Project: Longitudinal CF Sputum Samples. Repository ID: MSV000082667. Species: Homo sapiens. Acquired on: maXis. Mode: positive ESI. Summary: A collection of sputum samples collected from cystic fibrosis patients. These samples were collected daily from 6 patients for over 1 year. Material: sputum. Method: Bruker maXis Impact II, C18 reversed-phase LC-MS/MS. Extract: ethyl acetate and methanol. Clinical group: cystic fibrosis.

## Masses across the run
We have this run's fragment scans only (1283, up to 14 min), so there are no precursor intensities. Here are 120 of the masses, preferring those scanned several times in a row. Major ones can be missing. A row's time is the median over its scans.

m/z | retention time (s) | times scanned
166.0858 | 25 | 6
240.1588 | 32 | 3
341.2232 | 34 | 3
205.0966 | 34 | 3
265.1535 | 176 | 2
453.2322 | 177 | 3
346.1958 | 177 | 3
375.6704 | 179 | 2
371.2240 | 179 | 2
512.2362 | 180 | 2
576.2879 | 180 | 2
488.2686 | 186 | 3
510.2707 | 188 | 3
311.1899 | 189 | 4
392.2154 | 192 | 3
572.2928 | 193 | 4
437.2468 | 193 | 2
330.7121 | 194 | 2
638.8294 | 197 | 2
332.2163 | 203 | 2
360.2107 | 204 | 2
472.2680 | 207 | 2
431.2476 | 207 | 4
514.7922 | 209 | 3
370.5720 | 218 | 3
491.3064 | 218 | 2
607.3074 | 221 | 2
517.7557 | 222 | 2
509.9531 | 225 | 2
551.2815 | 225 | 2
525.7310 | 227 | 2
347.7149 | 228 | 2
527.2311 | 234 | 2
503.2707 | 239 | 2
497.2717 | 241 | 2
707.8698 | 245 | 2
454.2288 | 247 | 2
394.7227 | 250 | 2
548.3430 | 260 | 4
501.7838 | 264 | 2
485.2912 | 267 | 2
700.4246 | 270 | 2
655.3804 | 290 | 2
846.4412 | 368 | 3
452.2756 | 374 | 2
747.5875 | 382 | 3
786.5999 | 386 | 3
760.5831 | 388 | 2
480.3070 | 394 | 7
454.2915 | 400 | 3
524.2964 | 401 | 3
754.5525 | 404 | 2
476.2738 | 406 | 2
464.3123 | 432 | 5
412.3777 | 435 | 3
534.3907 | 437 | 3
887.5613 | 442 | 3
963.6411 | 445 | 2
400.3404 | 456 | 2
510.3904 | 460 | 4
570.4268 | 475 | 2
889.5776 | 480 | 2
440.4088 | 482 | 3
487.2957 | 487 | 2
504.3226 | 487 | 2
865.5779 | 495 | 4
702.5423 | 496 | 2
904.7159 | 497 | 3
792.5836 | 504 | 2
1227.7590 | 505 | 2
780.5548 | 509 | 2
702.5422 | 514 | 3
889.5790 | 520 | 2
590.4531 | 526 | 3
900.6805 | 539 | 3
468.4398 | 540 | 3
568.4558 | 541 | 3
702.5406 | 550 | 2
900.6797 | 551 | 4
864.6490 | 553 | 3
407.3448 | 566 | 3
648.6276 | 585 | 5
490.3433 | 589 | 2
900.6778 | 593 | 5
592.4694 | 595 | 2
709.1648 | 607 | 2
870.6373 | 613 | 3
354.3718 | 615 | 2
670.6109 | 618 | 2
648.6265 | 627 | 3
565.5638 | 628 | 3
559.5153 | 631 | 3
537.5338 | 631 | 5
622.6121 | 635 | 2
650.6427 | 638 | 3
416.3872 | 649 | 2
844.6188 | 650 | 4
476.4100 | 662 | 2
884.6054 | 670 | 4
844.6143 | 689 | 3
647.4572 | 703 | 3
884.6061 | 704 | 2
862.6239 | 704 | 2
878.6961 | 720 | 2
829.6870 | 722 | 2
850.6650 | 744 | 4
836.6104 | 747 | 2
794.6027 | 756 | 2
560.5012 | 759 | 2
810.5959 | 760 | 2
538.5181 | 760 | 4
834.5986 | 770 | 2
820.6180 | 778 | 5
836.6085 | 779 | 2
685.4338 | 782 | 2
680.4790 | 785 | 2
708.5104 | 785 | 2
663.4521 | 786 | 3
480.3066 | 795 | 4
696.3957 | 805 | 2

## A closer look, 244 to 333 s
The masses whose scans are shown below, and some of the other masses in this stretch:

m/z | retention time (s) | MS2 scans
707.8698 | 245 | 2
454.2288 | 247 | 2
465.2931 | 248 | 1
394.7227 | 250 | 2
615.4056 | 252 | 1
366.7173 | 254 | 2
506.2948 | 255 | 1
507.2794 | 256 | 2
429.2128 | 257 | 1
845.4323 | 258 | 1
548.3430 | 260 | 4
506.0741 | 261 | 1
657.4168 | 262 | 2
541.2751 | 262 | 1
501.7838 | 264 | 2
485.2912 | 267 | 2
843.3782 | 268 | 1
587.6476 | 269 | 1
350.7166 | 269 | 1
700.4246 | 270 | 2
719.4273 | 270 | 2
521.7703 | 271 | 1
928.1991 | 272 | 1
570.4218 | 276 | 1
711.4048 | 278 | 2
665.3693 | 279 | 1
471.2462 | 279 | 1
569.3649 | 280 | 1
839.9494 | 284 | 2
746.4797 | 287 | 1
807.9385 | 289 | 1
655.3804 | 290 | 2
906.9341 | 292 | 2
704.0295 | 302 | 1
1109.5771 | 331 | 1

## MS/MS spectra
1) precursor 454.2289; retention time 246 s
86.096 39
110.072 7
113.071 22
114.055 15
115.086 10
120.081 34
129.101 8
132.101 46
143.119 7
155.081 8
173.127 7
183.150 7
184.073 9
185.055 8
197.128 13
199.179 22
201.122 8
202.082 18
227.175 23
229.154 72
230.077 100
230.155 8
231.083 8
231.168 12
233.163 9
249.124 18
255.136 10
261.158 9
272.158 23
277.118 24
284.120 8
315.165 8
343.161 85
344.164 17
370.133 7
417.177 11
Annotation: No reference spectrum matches. Ranked ion formulas (unconfirmed): C20H32N5O7+, score 0.12. Fragments with one fitting formula: 155.081 C7H11N2O2+, 132.101 C6H14NO2+, 120.081 C8H10N+, 115.086 C5H11N2O+, 114.055 C5H8NO2+, 113.071 C5H9N2O+, 86.096 C5H12N+.

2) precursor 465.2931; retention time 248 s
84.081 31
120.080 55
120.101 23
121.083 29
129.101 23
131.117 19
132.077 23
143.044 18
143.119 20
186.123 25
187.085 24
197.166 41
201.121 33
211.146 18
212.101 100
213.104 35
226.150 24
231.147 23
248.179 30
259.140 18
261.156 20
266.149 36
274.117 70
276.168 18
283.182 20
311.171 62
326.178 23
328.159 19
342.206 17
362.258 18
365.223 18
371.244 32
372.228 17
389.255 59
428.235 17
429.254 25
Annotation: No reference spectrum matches. No confident formula. Fragments with one fitting formula: 131.117 C6H15N2O+, 120.080 C8H10N+.

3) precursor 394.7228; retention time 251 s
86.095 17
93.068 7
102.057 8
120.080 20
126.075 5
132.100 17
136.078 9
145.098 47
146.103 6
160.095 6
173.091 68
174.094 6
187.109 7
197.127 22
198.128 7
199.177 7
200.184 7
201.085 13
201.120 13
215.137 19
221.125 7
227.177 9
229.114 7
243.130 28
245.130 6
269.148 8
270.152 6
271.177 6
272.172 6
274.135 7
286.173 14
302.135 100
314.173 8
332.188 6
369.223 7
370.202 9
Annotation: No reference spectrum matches. No confident formula. Fragments with one fitting formula: 173.091 C7H13N2O3+, 120.080 C8H10N+.

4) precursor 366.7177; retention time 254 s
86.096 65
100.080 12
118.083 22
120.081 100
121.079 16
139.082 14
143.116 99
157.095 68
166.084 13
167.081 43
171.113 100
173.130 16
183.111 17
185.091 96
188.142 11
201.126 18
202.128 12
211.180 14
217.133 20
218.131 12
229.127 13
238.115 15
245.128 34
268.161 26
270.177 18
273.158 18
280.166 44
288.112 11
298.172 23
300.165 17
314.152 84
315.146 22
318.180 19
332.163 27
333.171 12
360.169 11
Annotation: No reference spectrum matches. No confident formula. Fragments with one fitting formula: 120.081 C8H10N+.

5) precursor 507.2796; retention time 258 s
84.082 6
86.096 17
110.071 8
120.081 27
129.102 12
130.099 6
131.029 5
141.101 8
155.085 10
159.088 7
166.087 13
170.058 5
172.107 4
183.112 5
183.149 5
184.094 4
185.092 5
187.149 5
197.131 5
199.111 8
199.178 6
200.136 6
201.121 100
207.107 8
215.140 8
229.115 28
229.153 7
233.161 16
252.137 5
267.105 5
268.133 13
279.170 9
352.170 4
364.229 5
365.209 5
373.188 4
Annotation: Ion C25H39N4O7+, likely [M+H]+ of C25H38N4O7; structure open.

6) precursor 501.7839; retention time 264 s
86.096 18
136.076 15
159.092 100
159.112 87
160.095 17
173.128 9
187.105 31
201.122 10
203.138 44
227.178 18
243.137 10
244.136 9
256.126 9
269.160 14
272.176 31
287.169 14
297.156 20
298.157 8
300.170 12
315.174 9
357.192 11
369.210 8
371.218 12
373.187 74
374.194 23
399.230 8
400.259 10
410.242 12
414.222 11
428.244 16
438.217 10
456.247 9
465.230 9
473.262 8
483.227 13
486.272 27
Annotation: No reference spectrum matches. No confident formula. Fragments with one fitting formula: 173.128 C8H17N2O2+, 159.092 C10H11N2+.

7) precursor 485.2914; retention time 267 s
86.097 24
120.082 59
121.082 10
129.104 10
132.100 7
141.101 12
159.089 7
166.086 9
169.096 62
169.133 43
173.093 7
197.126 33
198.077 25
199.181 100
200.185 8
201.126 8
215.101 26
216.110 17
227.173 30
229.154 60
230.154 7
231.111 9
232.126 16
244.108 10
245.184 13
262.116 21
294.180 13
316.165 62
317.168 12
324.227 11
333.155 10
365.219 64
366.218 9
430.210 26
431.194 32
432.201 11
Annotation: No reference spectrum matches. No confident formula. Fragments with one fitting formula: 166.086 C9H12NO2+.

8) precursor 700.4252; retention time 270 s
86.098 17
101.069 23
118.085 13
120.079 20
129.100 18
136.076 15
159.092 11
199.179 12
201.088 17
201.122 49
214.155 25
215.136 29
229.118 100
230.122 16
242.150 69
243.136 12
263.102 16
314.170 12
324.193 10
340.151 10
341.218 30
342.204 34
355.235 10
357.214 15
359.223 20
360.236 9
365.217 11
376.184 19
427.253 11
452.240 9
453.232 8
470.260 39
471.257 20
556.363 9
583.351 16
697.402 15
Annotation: Ion C32H58N7O10+, likely [M+H]+ of C32H57N7O10; structure open. Class: Carboxylic acids and derivatives. This scan alone may not settle the call.
Peak assignments: 136.076: C8H10NO+ | 159.092: C10H11N2+ | 201.122: C9H17N2O3+ | 214.155: C10H20N3O2+ | 242.150: C11H20N3O3+ | 243.136: C12H15N6+ | 263.102: C13H15N2O4+ | 314.170: C14H24N3O5+ | 324.193: C17H22N7+ | 341.218: C16H29N4O4+ | 470.260: C21H36N5O7+ | 471.257: C24H39O9+

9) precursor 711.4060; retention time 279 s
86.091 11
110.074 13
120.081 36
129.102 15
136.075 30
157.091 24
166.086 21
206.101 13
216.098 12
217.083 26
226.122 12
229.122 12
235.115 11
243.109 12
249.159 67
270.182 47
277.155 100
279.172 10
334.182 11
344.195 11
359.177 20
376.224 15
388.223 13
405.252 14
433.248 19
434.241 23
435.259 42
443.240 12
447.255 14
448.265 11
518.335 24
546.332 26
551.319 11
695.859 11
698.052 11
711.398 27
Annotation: Ion C37H55N6O8+, likely [M+H]+ of C37H54N6O8; structure open. Class: Carboxylic acids and derivatives. This scan alone may not settle the call.
Peak assignments: 120.081: C8H10N+ | 129.102: C6H13N2O+ | 136.075: C8H10NO+ | 166.086: C9H12NO2+ | 206.101: C8H16NO5+ | 216.098: C8H14N3O4+ | 217.083: C9H9N6O+ | 226.122: C15H16NO+ | 229.122: C15H17O2+ | 235.115: C6H15N6O4+ | 249.159: C14H21N2O2+ | 277.155: C15H21N2O3+ | 279.172: C18H21N3+• | 388.223: C21H30N3O4+ | 405.252: C26H33N2O2+ | 433.248: C27H33N2O3+ | 435.259: C22H35N4O5+ | 443.240: C22H31N6O4+ | 447.255: C18H35N6O7+ | 448.265: C20H38N3O8+ | 546.332: C33H44N3O4+ | 711.398: C37H55N6O8+ (precursor)

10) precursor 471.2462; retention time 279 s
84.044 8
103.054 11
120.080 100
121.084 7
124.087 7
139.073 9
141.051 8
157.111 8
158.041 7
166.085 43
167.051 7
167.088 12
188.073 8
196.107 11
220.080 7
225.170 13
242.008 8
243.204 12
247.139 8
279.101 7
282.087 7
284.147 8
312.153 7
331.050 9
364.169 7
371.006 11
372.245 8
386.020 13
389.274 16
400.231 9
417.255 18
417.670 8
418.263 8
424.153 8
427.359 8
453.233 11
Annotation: Ion C24H36N2NaO6+, likely [M+Na]+ of C24H36N2O6; structure open.
Peak assignments: 84.044: C4H6NO+ | 103.054: C8H7+ | 120.080: C8H10N+ | 139.073: C6H12NaO2+ | 141.051: C5H10NaO3+ | 158.041: C4H9NNaO4+
Chance of each structure for C24H36N2O6 [M+Na]+: CCCCCCCCCC(=O)NC(CCC(=O)NC(Cc1ccccc1)C(=O)O)C(=O)O (in silico) (0.11) | something else (0.89)

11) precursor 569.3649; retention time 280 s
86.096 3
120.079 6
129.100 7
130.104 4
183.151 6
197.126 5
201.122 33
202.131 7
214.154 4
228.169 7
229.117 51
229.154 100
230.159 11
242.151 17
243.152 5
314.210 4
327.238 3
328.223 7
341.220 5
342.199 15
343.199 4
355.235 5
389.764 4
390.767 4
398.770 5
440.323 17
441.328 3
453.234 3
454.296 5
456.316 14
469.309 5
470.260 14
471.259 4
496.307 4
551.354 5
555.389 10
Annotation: Best ion formula, uncertain: C27H49N6O7+. This scan alone may not settle the call.
Peak assignments: 201.122: C9H17N2O3+ | 228.169: C11H22N3O2+ | 229.117: C10H17N2O4+ | 229.154: C11H21N2O3+ | 342.199: C14H26N6O4+• | 440.323: C22H42N5O4+ | 456.316: C22H42N5O5+ | 470.260: C21H36N5O7+ | 551.354: C27H47N6O6+

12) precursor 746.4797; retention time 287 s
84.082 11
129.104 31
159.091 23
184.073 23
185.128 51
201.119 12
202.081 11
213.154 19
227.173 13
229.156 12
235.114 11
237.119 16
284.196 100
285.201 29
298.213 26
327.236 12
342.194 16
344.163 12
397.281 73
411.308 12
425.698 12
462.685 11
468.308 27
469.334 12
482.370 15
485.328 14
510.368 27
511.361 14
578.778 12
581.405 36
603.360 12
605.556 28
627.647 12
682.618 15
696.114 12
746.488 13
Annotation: Best ion formula, uncertain: C38H64N7O8+.
Peak assignments: 159.091: C10H11N2+ | 185.128: C9H17N2O2+ | 235.114: C6H15N6O4+ | 237.119: C7H17N4O5+ | 284.196: C14H26N3O3+ | 298.213: C15H28N3O3+ | 327.236: C11H31N6O5+ | 342.194: C20H26N2O3+• | 411.308: C20H39N6O3+ | 468.308: C25H38N7O2+ | 469.334: C19H45N6O7+ | 482.370: C25H48N5O4+ | 485.328: C19H45N6O8+ | 510.368: C31H48N3O3+ | 603.360: C31H49N5O7+• | 746.488: C38H64N7O8+ (precursor)
Chance of each structure for C38H63N7O8 [M+H]+: CCC(C)C(NC(=O)C(CC(C)C)NC(=O)C(NC(=O)C(CC(C)C)NC(=O)C(C)N)C(C)C)C(=O)NC(C)C(=O)NC(Cc1ccccc1)C(=O)O (0.15) | something else (0.85)

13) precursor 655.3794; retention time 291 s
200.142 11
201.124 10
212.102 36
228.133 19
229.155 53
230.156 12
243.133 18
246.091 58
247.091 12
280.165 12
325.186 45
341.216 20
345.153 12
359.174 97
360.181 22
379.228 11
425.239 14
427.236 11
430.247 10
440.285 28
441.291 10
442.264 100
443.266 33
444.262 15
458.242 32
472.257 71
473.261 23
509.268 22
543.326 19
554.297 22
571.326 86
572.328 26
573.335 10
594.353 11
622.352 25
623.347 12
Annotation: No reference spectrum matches. No confident formula.

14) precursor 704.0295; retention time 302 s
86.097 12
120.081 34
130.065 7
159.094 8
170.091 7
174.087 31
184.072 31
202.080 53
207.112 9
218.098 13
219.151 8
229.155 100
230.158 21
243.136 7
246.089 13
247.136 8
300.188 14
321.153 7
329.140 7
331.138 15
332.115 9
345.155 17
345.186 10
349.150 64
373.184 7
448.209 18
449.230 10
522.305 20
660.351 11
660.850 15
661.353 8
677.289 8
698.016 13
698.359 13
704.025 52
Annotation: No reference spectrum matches. No confident formula. Fragments with one fitting formula: 174.087 C6H12N3O3+, 120.081 C8H10N+.

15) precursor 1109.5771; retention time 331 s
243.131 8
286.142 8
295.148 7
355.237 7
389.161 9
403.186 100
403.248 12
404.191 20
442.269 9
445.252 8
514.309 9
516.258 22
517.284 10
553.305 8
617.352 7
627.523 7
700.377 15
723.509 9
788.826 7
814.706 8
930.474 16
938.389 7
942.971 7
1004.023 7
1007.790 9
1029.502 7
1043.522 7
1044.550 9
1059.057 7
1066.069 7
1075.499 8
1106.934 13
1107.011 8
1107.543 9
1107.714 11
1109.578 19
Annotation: Ion C59H85N2O18+, likely [M+H]+ of C59H84N2O18; structure open.
Peak assignments: 295.148: C23H19+ | 355.237: C22H31N2O2+ | 403.186: C21H27N2O6+ | 403.248: C24H35O5+ | 514.309: C37H40NO+ | 516.258: C28H38NO8+ | 617.352: C31H53O12+ | 627.523: C43H67N2O+ | 700.377: C34H56N2O13+• | 723.509: C47H67N2O4+ | 1044.550: C55H82NO18+ | 1109.578: C59H85N2O18+ (precursor)
Chance of each structure: Candicidin, CC1C=CC=CC=CC=CC=CC=CC=CC(OC2OC(C)C(O)C(N)C2O)CC(O)C(C(=O)O)C(O)CC(=O)CC(O)CC(O)CC(O)CC(=O)CCCC(=O)CC(=O)OC1C(C)CC(C)C(O)CC(=O)c1ccc(N)cc1 as [M+H]+ (0.46) | CC1C=CC=CC=CC=CC=CC=CC=CC(OC2OC(C)C(O)C(O)C2N)CC(O)C(C(=O)O)C(O)CC(=O)CC(O)CC(O)CC(O)CC(=O)CCCC(=O)CC(=O)OC1C(C)CC(C)C(O)CC(=O)c1ccc(N)cc1 as [M+H]+ (0.07) | CC1C=CC=CC=CC=CC=CC=CC=CC(OC2OC(C)C(O)C(=O)C2O)CC(O)C(C(=O)O)C(O)CC(=O)CC(O)CC(O)CCCC(=O)CCCC(=O)CC(=O)OC1C(C)CC(C)C(O)CC(=O)c1ccc(N)cc1 as [M+NH4]+ (0.07) | CC1C=CC=CC=CC=CC=CC=CC=CC(OC2OC(C)C(O)C(N)C2O)CC2OC(O)(CC(O)CC(O)CC(O)CC(=O)CCCC(=O)CC(=O)OC1C(C)CC(C)C(O)CC(=O)c1ccc(N)cc1)CC(O)C2C(=O)O as [M+H]+ (0.04) | CC1C=CC=CC=CC=CC=CC=CC=CC(OC2OC(C)C(O)C(O)C2=O)CC(O)C(C(=O)O)C(O)CC(=O)CC(O)CC(O)CCCC(=O)CCCC(=O)CC(=O)OC1C(C)CC(C)C(O)CC(=O)c1ccc(N)cc1 as [M+NH4]+ (0.04) | something else (0.32)

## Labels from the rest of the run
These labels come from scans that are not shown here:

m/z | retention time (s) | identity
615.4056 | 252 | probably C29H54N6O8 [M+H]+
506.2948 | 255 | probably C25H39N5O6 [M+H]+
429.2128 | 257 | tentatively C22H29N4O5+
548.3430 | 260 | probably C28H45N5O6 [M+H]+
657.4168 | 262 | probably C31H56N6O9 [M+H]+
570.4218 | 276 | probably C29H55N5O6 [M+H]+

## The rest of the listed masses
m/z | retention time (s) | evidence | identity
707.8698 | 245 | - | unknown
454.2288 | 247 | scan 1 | unknown
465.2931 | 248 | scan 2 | unknown
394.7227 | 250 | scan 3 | unknown
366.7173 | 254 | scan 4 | unknown
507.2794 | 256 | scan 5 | probably C25H38N4O7 [M+H]+
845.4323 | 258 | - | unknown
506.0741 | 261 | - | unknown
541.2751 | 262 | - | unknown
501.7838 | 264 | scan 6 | unknown
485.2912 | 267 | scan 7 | unknown
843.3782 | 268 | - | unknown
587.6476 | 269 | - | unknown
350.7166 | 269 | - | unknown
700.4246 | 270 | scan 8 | probably C32H57N7O10 [M+H]+
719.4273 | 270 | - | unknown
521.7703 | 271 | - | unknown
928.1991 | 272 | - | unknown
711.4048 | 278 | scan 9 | probably C37H54N6O8 [M+H]+
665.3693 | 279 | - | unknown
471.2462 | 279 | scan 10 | probably C24H36N2O6 [M+Na]+
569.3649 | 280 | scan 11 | tentatively C27H49N6O7+
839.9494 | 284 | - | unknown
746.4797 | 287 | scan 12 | tentatively C38H64N7O8+
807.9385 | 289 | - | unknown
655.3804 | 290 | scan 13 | unknown
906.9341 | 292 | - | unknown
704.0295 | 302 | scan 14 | unknown
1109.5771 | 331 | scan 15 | probably C59H84N2O18 [M+H]+